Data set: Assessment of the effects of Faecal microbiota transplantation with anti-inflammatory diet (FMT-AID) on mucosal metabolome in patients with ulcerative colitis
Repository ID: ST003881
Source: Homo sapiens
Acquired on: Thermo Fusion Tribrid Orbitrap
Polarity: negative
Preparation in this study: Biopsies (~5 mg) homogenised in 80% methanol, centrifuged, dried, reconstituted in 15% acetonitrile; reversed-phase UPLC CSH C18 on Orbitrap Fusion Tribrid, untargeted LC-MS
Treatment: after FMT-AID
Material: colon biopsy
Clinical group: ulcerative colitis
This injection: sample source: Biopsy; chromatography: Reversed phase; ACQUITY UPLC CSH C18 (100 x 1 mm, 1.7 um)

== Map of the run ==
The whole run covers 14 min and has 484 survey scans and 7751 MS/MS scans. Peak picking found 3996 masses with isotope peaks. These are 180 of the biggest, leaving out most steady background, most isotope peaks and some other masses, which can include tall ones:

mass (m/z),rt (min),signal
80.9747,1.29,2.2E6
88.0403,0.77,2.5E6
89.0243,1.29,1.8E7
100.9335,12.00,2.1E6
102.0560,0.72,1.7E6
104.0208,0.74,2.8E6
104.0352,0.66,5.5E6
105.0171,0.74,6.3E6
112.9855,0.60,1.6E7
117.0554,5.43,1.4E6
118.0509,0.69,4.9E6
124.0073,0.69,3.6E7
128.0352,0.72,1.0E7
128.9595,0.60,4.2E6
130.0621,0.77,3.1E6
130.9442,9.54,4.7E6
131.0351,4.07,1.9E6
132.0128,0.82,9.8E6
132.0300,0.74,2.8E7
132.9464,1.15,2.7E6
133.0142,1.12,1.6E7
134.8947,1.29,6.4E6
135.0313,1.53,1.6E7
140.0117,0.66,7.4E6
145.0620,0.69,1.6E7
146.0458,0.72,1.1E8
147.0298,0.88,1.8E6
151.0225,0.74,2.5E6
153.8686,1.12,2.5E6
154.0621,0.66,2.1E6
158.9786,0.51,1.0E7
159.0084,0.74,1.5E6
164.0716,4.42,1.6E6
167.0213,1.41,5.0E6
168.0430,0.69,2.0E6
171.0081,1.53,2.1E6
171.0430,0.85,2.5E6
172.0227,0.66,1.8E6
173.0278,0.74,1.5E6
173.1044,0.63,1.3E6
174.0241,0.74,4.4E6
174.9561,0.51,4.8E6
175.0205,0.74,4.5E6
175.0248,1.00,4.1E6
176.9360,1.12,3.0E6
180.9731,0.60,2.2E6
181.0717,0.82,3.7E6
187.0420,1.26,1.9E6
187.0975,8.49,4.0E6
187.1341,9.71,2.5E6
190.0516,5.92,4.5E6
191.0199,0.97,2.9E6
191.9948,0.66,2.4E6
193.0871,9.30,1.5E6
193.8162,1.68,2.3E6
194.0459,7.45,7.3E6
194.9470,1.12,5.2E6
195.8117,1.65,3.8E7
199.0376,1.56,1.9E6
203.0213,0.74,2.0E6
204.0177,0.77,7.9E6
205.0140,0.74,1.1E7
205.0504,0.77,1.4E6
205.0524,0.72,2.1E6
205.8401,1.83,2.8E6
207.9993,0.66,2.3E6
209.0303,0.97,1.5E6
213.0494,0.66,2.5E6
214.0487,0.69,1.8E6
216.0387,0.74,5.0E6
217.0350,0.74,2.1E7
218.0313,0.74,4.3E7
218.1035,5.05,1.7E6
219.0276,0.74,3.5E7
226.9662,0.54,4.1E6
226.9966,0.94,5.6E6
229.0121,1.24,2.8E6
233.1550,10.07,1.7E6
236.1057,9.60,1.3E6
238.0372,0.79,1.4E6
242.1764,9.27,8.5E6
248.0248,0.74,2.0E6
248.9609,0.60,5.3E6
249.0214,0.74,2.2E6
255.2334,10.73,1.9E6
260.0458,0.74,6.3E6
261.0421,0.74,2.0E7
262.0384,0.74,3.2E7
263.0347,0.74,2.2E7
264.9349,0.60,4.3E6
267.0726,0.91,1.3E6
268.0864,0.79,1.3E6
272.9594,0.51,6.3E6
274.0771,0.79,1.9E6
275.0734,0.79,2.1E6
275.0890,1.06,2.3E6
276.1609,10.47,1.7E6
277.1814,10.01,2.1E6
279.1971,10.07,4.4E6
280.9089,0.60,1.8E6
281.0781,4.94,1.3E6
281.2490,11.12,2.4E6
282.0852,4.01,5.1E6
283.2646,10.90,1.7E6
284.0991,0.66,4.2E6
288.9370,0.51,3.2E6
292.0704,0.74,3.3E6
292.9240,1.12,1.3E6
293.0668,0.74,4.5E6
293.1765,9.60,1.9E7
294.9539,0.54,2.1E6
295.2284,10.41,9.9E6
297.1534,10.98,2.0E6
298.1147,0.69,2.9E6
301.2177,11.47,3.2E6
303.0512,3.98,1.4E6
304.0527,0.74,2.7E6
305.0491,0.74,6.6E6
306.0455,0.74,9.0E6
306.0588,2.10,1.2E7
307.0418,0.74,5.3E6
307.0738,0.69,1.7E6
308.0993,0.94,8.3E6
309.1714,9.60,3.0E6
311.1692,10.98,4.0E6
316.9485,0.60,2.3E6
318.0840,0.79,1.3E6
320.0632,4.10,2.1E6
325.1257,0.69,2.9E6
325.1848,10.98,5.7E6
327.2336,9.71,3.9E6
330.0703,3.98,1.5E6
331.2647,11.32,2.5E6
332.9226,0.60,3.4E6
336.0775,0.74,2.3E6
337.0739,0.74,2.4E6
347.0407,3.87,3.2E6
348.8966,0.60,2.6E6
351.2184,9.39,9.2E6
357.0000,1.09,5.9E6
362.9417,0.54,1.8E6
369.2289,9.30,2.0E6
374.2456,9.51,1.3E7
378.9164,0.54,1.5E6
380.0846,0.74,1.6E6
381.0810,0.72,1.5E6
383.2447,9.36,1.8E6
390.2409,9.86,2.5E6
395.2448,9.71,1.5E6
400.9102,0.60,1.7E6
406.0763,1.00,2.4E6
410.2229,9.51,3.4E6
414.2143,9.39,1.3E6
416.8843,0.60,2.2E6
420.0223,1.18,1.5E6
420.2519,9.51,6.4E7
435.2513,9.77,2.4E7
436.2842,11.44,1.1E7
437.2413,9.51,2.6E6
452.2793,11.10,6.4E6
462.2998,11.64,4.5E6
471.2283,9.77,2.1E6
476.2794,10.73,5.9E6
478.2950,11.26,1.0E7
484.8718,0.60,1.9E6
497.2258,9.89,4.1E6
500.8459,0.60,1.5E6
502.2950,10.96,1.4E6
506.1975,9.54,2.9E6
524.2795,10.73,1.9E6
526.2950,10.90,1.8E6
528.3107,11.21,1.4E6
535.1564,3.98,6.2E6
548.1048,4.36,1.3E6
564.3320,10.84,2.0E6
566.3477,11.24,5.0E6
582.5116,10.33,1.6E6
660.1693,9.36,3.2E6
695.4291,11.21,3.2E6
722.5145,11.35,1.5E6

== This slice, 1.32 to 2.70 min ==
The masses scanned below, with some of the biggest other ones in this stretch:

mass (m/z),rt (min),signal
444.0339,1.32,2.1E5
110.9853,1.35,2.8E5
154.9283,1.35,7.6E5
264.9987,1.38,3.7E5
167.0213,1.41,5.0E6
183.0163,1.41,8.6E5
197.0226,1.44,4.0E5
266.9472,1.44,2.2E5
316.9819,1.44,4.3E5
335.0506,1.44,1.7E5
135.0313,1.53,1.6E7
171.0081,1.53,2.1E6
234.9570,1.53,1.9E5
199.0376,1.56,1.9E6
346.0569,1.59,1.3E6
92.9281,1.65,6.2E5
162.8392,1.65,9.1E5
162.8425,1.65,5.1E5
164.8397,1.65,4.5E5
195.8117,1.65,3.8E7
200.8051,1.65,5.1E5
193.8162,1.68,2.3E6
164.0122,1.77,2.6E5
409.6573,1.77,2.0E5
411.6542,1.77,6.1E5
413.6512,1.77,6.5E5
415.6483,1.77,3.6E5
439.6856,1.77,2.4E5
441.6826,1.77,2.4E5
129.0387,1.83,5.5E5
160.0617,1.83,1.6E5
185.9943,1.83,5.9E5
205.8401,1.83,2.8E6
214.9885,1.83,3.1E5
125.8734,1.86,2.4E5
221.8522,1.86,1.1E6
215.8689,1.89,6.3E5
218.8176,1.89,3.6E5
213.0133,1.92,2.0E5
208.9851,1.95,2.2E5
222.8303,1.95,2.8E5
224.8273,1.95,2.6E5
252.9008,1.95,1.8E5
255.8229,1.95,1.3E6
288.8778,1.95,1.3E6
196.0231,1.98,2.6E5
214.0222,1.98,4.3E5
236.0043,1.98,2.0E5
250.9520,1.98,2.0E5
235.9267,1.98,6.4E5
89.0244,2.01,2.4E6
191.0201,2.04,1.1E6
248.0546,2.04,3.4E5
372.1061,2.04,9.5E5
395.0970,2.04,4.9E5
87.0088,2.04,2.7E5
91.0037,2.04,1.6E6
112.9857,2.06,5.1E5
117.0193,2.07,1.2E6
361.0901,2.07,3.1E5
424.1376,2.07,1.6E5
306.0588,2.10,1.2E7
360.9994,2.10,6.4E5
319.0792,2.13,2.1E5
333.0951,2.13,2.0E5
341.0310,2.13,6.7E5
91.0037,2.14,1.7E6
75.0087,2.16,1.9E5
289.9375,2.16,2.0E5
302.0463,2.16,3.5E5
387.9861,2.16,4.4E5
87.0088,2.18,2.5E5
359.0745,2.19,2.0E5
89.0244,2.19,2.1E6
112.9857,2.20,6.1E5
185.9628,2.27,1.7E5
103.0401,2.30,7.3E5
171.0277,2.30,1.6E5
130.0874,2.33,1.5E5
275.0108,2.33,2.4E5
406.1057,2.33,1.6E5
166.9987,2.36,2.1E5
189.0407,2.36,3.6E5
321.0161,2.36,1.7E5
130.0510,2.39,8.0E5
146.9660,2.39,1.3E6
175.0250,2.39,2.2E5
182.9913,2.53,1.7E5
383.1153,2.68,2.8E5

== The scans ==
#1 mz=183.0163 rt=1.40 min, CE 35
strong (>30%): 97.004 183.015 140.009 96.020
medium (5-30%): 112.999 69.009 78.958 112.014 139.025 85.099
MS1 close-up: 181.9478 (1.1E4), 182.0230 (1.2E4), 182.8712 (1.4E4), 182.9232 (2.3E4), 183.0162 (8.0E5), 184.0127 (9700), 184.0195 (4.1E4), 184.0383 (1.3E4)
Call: Ion C5H3N4O4-, likely [M-H]- of C5H4N4O4; structure open.
Fragment ions: 69.009 C2HN2O- | 96.020 C3H2N3O- (C2HNO3 lost) | 97.004 C3HN2O2- (C2H2N2O2 lost) | 112.014 C3H2N3O2- (C2HNO2 lost) | 112.999 C3HN2O3- (C2H2N2O lost) | 139.025 C4H3N4O2- (CO2 lost) | 140.009 C4H2N3O3- (HNCO lost) | 183.015 C5H3N4O4- (precursor)

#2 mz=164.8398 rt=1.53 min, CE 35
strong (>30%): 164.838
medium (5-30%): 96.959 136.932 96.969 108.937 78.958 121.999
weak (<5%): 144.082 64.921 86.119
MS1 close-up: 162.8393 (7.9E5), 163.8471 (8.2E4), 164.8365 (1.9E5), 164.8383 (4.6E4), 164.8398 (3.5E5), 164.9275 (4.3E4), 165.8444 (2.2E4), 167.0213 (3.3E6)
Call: Reads as inorganic or metal-containing ion.

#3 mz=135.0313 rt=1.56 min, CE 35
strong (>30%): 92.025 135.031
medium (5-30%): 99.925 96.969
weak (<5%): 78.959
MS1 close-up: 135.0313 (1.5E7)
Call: The ion is C5H3N4O-.
Fragment ions: 92.025 C4H2N3- (HNCO lost) | 135.031 C5H3N4O- (precursor)

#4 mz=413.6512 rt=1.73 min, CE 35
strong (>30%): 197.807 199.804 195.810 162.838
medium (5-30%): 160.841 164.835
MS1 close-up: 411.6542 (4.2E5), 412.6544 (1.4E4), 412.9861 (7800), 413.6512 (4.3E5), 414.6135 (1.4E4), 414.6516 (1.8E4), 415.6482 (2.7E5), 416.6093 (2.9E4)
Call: Reads as inorganic or metal-containing ion.

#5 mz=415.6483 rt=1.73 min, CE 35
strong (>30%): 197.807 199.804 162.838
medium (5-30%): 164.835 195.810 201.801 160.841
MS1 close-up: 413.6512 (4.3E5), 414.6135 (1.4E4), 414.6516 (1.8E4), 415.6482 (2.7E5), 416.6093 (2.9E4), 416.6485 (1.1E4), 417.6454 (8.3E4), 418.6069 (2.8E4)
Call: Reads as inorganic or metal-containing ion.

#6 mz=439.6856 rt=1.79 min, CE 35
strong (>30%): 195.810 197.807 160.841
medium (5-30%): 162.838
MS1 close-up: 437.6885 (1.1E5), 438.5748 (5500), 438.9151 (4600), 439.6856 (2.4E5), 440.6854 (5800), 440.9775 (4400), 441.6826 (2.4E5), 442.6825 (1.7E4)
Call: Reads as inorganic or metal-containing ion.

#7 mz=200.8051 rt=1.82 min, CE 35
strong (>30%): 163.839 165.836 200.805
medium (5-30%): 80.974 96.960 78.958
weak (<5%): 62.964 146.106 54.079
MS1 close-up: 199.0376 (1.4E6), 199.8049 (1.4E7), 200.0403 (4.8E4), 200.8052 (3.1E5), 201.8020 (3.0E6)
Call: Reads as inorganic or metal-containing ion.

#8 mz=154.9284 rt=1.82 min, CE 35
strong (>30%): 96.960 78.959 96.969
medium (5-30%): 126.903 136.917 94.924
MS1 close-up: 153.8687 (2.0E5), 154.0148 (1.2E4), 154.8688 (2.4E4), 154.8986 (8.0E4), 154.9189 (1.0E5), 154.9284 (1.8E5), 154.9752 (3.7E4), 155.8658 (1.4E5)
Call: Reads as inorganic or metal-containing ion. The spectrum may be mixed.

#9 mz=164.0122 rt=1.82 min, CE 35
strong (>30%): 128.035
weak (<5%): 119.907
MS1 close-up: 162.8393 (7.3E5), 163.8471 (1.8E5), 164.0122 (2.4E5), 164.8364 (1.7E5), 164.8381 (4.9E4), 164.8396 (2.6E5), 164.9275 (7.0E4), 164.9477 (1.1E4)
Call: The ion is C5H7ClNO3-.
Possible structures (probability): Pyroglutamic acid, O=C1CCC(C(=O)O)N1 as [M+Cl]-, p=0.28 | 2-amino-5-chloro-5-oxopentanoic acid, NC(CCC(=O)Cl)C(=O)O as [M-H]-, p=0.14 | 4-(carbonochloridoylamino)butanoic acid, O=C(O)CCCNC(=O)Cl as [M-H]-, p=0.06 | 4-Oxoproline, O=C1CNC(C(=O)O)C1 as [M+Cl]-, p=0.03 | not listed, p=0.49
Fragment ions: 128.035 C5H6NO3- (HCl lost)

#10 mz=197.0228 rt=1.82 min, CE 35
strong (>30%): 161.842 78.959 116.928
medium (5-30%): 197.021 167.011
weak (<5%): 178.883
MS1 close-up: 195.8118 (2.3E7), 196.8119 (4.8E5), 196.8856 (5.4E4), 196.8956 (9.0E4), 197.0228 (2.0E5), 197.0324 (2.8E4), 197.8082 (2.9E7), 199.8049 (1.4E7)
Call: Reads as inorganic or metal-containing ion. The spectrum may be mixed.

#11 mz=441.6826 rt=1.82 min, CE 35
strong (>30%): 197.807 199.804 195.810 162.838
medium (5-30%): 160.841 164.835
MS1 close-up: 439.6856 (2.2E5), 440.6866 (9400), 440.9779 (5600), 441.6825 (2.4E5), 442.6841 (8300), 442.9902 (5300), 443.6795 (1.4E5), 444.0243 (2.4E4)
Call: Reads as inorganic or metal-containing ion.

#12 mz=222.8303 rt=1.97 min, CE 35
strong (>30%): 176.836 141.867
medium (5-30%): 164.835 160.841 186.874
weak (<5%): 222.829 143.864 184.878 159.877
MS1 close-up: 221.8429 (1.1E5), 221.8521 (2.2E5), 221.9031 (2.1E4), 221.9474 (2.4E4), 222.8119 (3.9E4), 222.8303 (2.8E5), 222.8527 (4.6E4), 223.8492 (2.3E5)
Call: Reads as inorganic or metal-containing ion.

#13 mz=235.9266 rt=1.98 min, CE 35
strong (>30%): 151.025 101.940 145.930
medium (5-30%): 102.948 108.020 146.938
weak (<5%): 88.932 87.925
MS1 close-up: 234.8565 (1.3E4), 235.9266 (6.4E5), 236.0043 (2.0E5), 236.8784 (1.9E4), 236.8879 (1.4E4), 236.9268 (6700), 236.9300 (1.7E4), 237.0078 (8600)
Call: Reads as inorganic or metal-containing ion.

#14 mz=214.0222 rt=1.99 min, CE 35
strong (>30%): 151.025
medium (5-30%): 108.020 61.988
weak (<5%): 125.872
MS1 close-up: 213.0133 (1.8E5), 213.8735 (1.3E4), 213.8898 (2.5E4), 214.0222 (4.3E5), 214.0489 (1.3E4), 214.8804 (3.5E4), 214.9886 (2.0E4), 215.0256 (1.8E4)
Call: The ion is C5H4N5O5-.

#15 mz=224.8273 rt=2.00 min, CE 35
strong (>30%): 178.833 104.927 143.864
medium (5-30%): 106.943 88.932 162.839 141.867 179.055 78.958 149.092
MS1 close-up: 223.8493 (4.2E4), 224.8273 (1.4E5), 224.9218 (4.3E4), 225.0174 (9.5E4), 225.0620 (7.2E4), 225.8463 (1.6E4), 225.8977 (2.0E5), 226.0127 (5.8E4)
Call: Reads as inorganic or metal-containing ion. The spectrum may be mixed.

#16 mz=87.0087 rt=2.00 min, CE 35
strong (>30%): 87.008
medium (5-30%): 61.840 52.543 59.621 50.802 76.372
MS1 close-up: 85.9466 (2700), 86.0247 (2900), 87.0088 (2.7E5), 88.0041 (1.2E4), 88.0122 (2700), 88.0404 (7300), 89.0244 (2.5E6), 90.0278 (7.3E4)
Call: Ion formula probably C3H3O3-. This ion alone may not settle the call.

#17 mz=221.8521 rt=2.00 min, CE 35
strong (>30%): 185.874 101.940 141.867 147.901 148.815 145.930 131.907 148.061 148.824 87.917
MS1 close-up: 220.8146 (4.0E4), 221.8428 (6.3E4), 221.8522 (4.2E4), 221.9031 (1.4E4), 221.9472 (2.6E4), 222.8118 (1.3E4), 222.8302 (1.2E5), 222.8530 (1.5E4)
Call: Reads as inorganic or metal-containing ion. The spectrum may be mixed.

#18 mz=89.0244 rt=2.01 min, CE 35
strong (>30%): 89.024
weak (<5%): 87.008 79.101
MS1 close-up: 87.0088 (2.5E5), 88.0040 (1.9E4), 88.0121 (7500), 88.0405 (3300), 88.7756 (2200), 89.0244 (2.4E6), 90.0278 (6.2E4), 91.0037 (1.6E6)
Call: The ion is C3H5O3-. This scan alone may not settle the call.

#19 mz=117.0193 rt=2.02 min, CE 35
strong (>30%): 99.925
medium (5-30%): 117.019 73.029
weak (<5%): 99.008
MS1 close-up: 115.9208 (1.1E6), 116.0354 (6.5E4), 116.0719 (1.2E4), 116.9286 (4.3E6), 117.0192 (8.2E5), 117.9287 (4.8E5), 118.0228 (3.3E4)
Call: The ion is C4H5O4-. The spectrum may be mixed.

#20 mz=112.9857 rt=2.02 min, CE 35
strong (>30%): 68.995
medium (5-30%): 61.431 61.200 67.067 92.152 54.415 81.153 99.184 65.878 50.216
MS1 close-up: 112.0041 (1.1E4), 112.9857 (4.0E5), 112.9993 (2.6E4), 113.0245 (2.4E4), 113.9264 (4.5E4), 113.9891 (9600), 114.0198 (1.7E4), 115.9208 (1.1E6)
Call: Tentatively Trifluoroacetic acid, O=C(O)C(F)(F)F (C2HF3O2, [M-H]-). Much of the strong signal is not assigned to this ion.

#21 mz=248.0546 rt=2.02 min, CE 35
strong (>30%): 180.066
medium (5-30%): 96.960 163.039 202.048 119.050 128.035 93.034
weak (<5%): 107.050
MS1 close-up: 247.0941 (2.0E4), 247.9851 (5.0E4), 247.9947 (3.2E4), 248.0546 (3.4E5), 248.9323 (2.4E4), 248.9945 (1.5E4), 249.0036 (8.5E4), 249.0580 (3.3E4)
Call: The ion is C10H11NNaO5-. Class: Carboxylic acids and derivatives. This ion alone may not settle the call.
Fragment ions: 93.034 C6H5O- | 119.050 C8H7O- | 128.035 C5H6NO3- | 163.039 C9H7O3- (CH4NNaO2 lost) | 180.066 C9H10NO3- (CHNaO2 lost) | 202.048 C9H9NNaO3- (CH2O2 lost)

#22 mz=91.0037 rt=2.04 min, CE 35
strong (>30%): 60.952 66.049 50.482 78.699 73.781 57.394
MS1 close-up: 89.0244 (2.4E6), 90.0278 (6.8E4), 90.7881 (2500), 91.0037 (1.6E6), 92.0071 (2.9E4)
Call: Ion formula probably C2H3O4-. This scan alone may not settle the call. Much of the strong signal is not assigned to this ion.

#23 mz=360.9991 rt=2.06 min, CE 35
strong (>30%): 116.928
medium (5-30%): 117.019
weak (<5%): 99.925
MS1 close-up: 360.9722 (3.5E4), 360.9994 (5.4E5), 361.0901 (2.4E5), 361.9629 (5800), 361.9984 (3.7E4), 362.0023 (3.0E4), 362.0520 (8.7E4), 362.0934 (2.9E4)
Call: Reads as inorganic or metal-containing ion.

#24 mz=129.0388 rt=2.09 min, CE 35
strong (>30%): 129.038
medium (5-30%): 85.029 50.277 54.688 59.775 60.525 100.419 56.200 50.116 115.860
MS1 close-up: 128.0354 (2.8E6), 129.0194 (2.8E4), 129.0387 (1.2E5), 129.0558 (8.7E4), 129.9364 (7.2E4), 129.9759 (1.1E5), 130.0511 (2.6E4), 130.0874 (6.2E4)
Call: Ion formula probably C5H6NO3-. The selected precursor is its M+1 isotope peak. The spectrum may be mixed.

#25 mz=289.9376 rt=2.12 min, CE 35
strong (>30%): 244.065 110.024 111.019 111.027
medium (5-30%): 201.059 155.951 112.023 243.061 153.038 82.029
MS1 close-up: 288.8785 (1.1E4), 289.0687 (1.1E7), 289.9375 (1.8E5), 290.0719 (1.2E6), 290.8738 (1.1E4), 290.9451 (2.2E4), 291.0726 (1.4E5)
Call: Reads as inorganic or metal-containing ion. This scan alone may not settle the call. The spectrum may be mixed.

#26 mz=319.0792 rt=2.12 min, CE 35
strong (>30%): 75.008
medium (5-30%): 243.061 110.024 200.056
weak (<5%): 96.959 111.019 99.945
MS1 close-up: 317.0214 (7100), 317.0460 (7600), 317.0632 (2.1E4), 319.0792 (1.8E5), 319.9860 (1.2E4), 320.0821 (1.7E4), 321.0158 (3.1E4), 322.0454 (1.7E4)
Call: Ion formula probably C11H15N2O9-.
Fragment ions: 75.008 C2H3O3- | 110.024 C5H4NO2- | 200.056 C8H10NO5- | 243.061 C9H11N2O6- (C2H4O3 lost)

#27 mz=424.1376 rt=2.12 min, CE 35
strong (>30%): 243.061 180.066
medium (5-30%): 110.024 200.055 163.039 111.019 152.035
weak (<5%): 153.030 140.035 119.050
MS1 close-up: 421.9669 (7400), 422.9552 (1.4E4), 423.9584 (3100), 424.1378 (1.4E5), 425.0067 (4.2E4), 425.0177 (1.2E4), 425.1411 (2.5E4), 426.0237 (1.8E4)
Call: Ranked ion formulas (unconfirmed): C18H22N3O9-, score 0.50; C19H26N3O4S2-, score 0.15. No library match.

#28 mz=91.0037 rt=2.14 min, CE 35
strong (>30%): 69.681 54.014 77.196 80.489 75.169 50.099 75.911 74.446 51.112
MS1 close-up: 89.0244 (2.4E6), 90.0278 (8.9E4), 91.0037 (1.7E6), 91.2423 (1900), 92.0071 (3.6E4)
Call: Ion formula probably C2H3O4-. This scan alone may not settle the call. Much of the strong signal is not assigned to this ion.

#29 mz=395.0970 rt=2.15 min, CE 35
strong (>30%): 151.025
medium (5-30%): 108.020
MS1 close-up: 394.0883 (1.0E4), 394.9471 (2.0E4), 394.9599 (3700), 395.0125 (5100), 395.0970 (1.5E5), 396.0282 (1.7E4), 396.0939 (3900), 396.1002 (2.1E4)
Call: Ranked ion formulas (unconfirmed): C12H20N4O9P-, score 0.12. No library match.

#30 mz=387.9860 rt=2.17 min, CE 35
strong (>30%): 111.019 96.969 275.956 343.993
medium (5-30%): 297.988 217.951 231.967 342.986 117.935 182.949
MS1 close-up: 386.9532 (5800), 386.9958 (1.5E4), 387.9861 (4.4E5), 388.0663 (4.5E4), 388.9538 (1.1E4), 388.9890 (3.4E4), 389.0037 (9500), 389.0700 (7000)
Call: Reads as inorganic or metal-containing ion.

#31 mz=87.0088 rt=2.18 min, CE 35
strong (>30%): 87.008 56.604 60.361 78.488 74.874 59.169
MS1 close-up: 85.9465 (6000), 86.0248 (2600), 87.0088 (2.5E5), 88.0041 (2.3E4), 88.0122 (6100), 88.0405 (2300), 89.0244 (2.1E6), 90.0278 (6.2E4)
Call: Ion formula probably C3H3O3-. This scan alone may not settle the call. Much of the strong signal is not assigned to this ion.

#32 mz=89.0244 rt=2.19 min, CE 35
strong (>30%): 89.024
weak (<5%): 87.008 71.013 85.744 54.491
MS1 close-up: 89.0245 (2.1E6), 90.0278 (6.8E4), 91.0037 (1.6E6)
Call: The ion is C3H5O3-. This scan alone may not settle the call.

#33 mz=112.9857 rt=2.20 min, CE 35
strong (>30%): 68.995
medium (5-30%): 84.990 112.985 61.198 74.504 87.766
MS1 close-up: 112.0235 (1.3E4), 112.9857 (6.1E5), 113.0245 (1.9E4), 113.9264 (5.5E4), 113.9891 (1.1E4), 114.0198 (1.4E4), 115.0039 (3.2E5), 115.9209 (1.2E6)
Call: [M-H]- of C2HF3O2, probably Trifluoroacetic acid, O=C(O)C(F)(F)F.
Possible structures for C2HF3O2 [M-H]- (probability): Trifluoroacetic acid, O=C(O)C(F)(F)F, p=0.81 | not listed, p=0.19
Fragment ions: 68.995 CF3- (CO2 lost) | 84.990 CF3O- (CO lost) | 112.985 C2F3O2- (precursor)

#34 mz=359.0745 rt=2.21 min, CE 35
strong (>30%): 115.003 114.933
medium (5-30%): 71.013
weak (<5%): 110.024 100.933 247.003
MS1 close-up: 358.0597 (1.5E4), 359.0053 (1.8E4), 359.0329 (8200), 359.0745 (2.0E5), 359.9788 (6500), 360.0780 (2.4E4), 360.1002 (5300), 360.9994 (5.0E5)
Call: No formula scored well. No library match.

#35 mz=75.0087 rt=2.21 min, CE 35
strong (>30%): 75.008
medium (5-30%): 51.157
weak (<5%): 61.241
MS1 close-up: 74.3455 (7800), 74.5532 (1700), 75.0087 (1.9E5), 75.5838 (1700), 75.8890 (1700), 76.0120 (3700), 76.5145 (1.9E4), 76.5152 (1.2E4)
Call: The ion is C2H3O3-. This scan alone may not settle the call.

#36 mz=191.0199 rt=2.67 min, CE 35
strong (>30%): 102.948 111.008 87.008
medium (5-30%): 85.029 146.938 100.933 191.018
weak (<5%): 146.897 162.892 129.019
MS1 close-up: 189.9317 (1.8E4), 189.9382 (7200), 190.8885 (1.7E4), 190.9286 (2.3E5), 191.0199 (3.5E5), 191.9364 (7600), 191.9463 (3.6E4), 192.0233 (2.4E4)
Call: Best structure, with high confidence: Citric acid, O=C(O)CC(O)(CC(=O)O)C(=O)O (C6H8O7, [M-H]-). Much of the strong signal is not assigned to this ion.

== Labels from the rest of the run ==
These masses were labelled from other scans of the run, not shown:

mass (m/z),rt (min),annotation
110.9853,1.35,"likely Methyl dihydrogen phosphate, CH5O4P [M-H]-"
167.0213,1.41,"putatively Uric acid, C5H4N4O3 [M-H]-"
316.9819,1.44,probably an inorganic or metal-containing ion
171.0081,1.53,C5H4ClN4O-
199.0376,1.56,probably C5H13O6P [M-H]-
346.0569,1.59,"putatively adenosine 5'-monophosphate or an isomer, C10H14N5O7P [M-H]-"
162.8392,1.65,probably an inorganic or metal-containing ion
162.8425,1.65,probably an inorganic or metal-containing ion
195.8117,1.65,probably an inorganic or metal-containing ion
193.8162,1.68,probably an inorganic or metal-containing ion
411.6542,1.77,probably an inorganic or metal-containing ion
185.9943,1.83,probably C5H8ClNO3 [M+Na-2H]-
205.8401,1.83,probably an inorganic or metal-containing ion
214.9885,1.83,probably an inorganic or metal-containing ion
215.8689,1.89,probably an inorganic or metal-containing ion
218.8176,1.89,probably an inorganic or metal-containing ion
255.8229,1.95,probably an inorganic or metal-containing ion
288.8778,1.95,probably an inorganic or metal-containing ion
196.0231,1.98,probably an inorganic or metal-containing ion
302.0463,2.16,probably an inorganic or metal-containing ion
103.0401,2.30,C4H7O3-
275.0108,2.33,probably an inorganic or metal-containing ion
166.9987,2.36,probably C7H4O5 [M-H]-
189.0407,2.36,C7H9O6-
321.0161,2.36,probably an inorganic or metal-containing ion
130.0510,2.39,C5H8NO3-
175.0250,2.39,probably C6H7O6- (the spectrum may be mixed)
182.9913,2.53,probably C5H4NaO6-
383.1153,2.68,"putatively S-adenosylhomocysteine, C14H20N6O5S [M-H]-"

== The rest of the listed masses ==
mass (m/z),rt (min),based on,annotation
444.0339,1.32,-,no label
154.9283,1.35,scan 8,probably an inorganic or metal-containing ion
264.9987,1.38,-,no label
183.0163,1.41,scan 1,probably C5H4N4O4 [M-H]-
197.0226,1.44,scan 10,probably an inorganic or metal-containing ion
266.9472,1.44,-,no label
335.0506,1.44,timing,probably [2M-H]- of the molecule that gives 167.0213 (putatively Uric acid)
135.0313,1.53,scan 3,C5H3N4O-
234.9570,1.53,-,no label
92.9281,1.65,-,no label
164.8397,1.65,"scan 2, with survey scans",probably an isotope peak of 162.8425
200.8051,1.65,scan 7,probably an inorganic or metal-containing ion
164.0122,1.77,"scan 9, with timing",probably [M-H]- of the molecule that gives 185.9943 (C5H8ClNO3)
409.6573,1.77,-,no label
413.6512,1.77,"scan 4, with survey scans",probably an isotope peak of 411.6542
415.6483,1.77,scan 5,probably an inorganic or metal-containing ion
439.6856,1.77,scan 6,probably an inorganic or metal-containing ion
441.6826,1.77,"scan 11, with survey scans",probably an isotope peak of 439.6856
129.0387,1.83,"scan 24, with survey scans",probably an isotope peak of 128.0354
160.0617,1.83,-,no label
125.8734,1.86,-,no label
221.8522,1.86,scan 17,probably an inorganic or metal-containing ion
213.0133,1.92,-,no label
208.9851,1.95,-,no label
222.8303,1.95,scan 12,probably an inorganic or metal-containing ion
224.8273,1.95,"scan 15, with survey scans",probably an isotope peak of 222.8303
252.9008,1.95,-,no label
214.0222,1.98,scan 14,probably C5H4N5O5-
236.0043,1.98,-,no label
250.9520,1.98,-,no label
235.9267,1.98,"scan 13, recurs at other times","probably an inorganic or metal-containing ion (perhaps background, or a peak's tail)"
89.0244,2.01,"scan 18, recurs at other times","probably C3H5O3- (perhaps background, or a peak's tail)"
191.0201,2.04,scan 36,"likely Citric acid, C6H8O7 [M-H]- (the spectrum may be mixed)"
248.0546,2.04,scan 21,probably C10H11NNaO5-
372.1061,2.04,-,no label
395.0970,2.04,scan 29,no label
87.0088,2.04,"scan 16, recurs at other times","tentatively C3H3O3- (perhaps background, or a peak's tail)"
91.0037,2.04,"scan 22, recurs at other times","tentatively C2H3O4- (the spectrum may be mixed) (perhaps background, or a peak's tail)"
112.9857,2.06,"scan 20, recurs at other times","tentatively Trifluoroacetic acid, C2HF3O2 [M-H]- (the spectrum may be mixed), usually a lab contaminant (perhaps background, or a peak's tail)"
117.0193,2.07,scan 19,probably C4H5O4- (the spectrum may be mixed)
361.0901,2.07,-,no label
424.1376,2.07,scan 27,no label
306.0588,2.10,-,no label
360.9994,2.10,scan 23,probably an inorganic or metal-containing ion
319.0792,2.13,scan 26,tentatively C11H15N2O9-
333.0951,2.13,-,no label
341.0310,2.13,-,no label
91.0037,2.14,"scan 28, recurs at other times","tentatively C2H3O4- (the spectrum may be mixed) (perhaps background, or a peak's tail)"
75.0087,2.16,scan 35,probably C2H3O3-
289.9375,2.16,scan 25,probably an inorganic or metal-containing ion
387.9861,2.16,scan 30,probably an inorganic or metal-containing ion
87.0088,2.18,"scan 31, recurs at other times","tentatively C3H3O3- (the spectrum may be mixed) (perhaps background, or a peak's tail)"
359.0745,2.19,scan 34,no label
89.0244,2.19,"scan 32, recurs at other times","probably C3H5O3- (perhaps background, or a peak's tail)"
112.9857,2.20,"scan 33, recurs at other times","likely Trifluoroacetic acid, C2HF3O2 [M-H]-, usually a lab contaminant (perhaps background, or a peak's tail)"
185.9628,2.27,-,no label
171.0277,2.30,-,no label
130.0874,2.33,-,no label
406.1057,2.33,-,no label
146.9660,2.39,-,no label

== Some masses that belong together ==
- At 1.41 min, 2 masses probably come from one molecule, putatively Uric acid (C5H4N4O3): 167.0213 [M-H]- and 335.0506 [2M-H]-.
- At 1.83 min, 2 masses probably come from one molecule, C5H8ClNO3: 185.9943 [M+Na-2H]- and 164.0122 [M-H]-.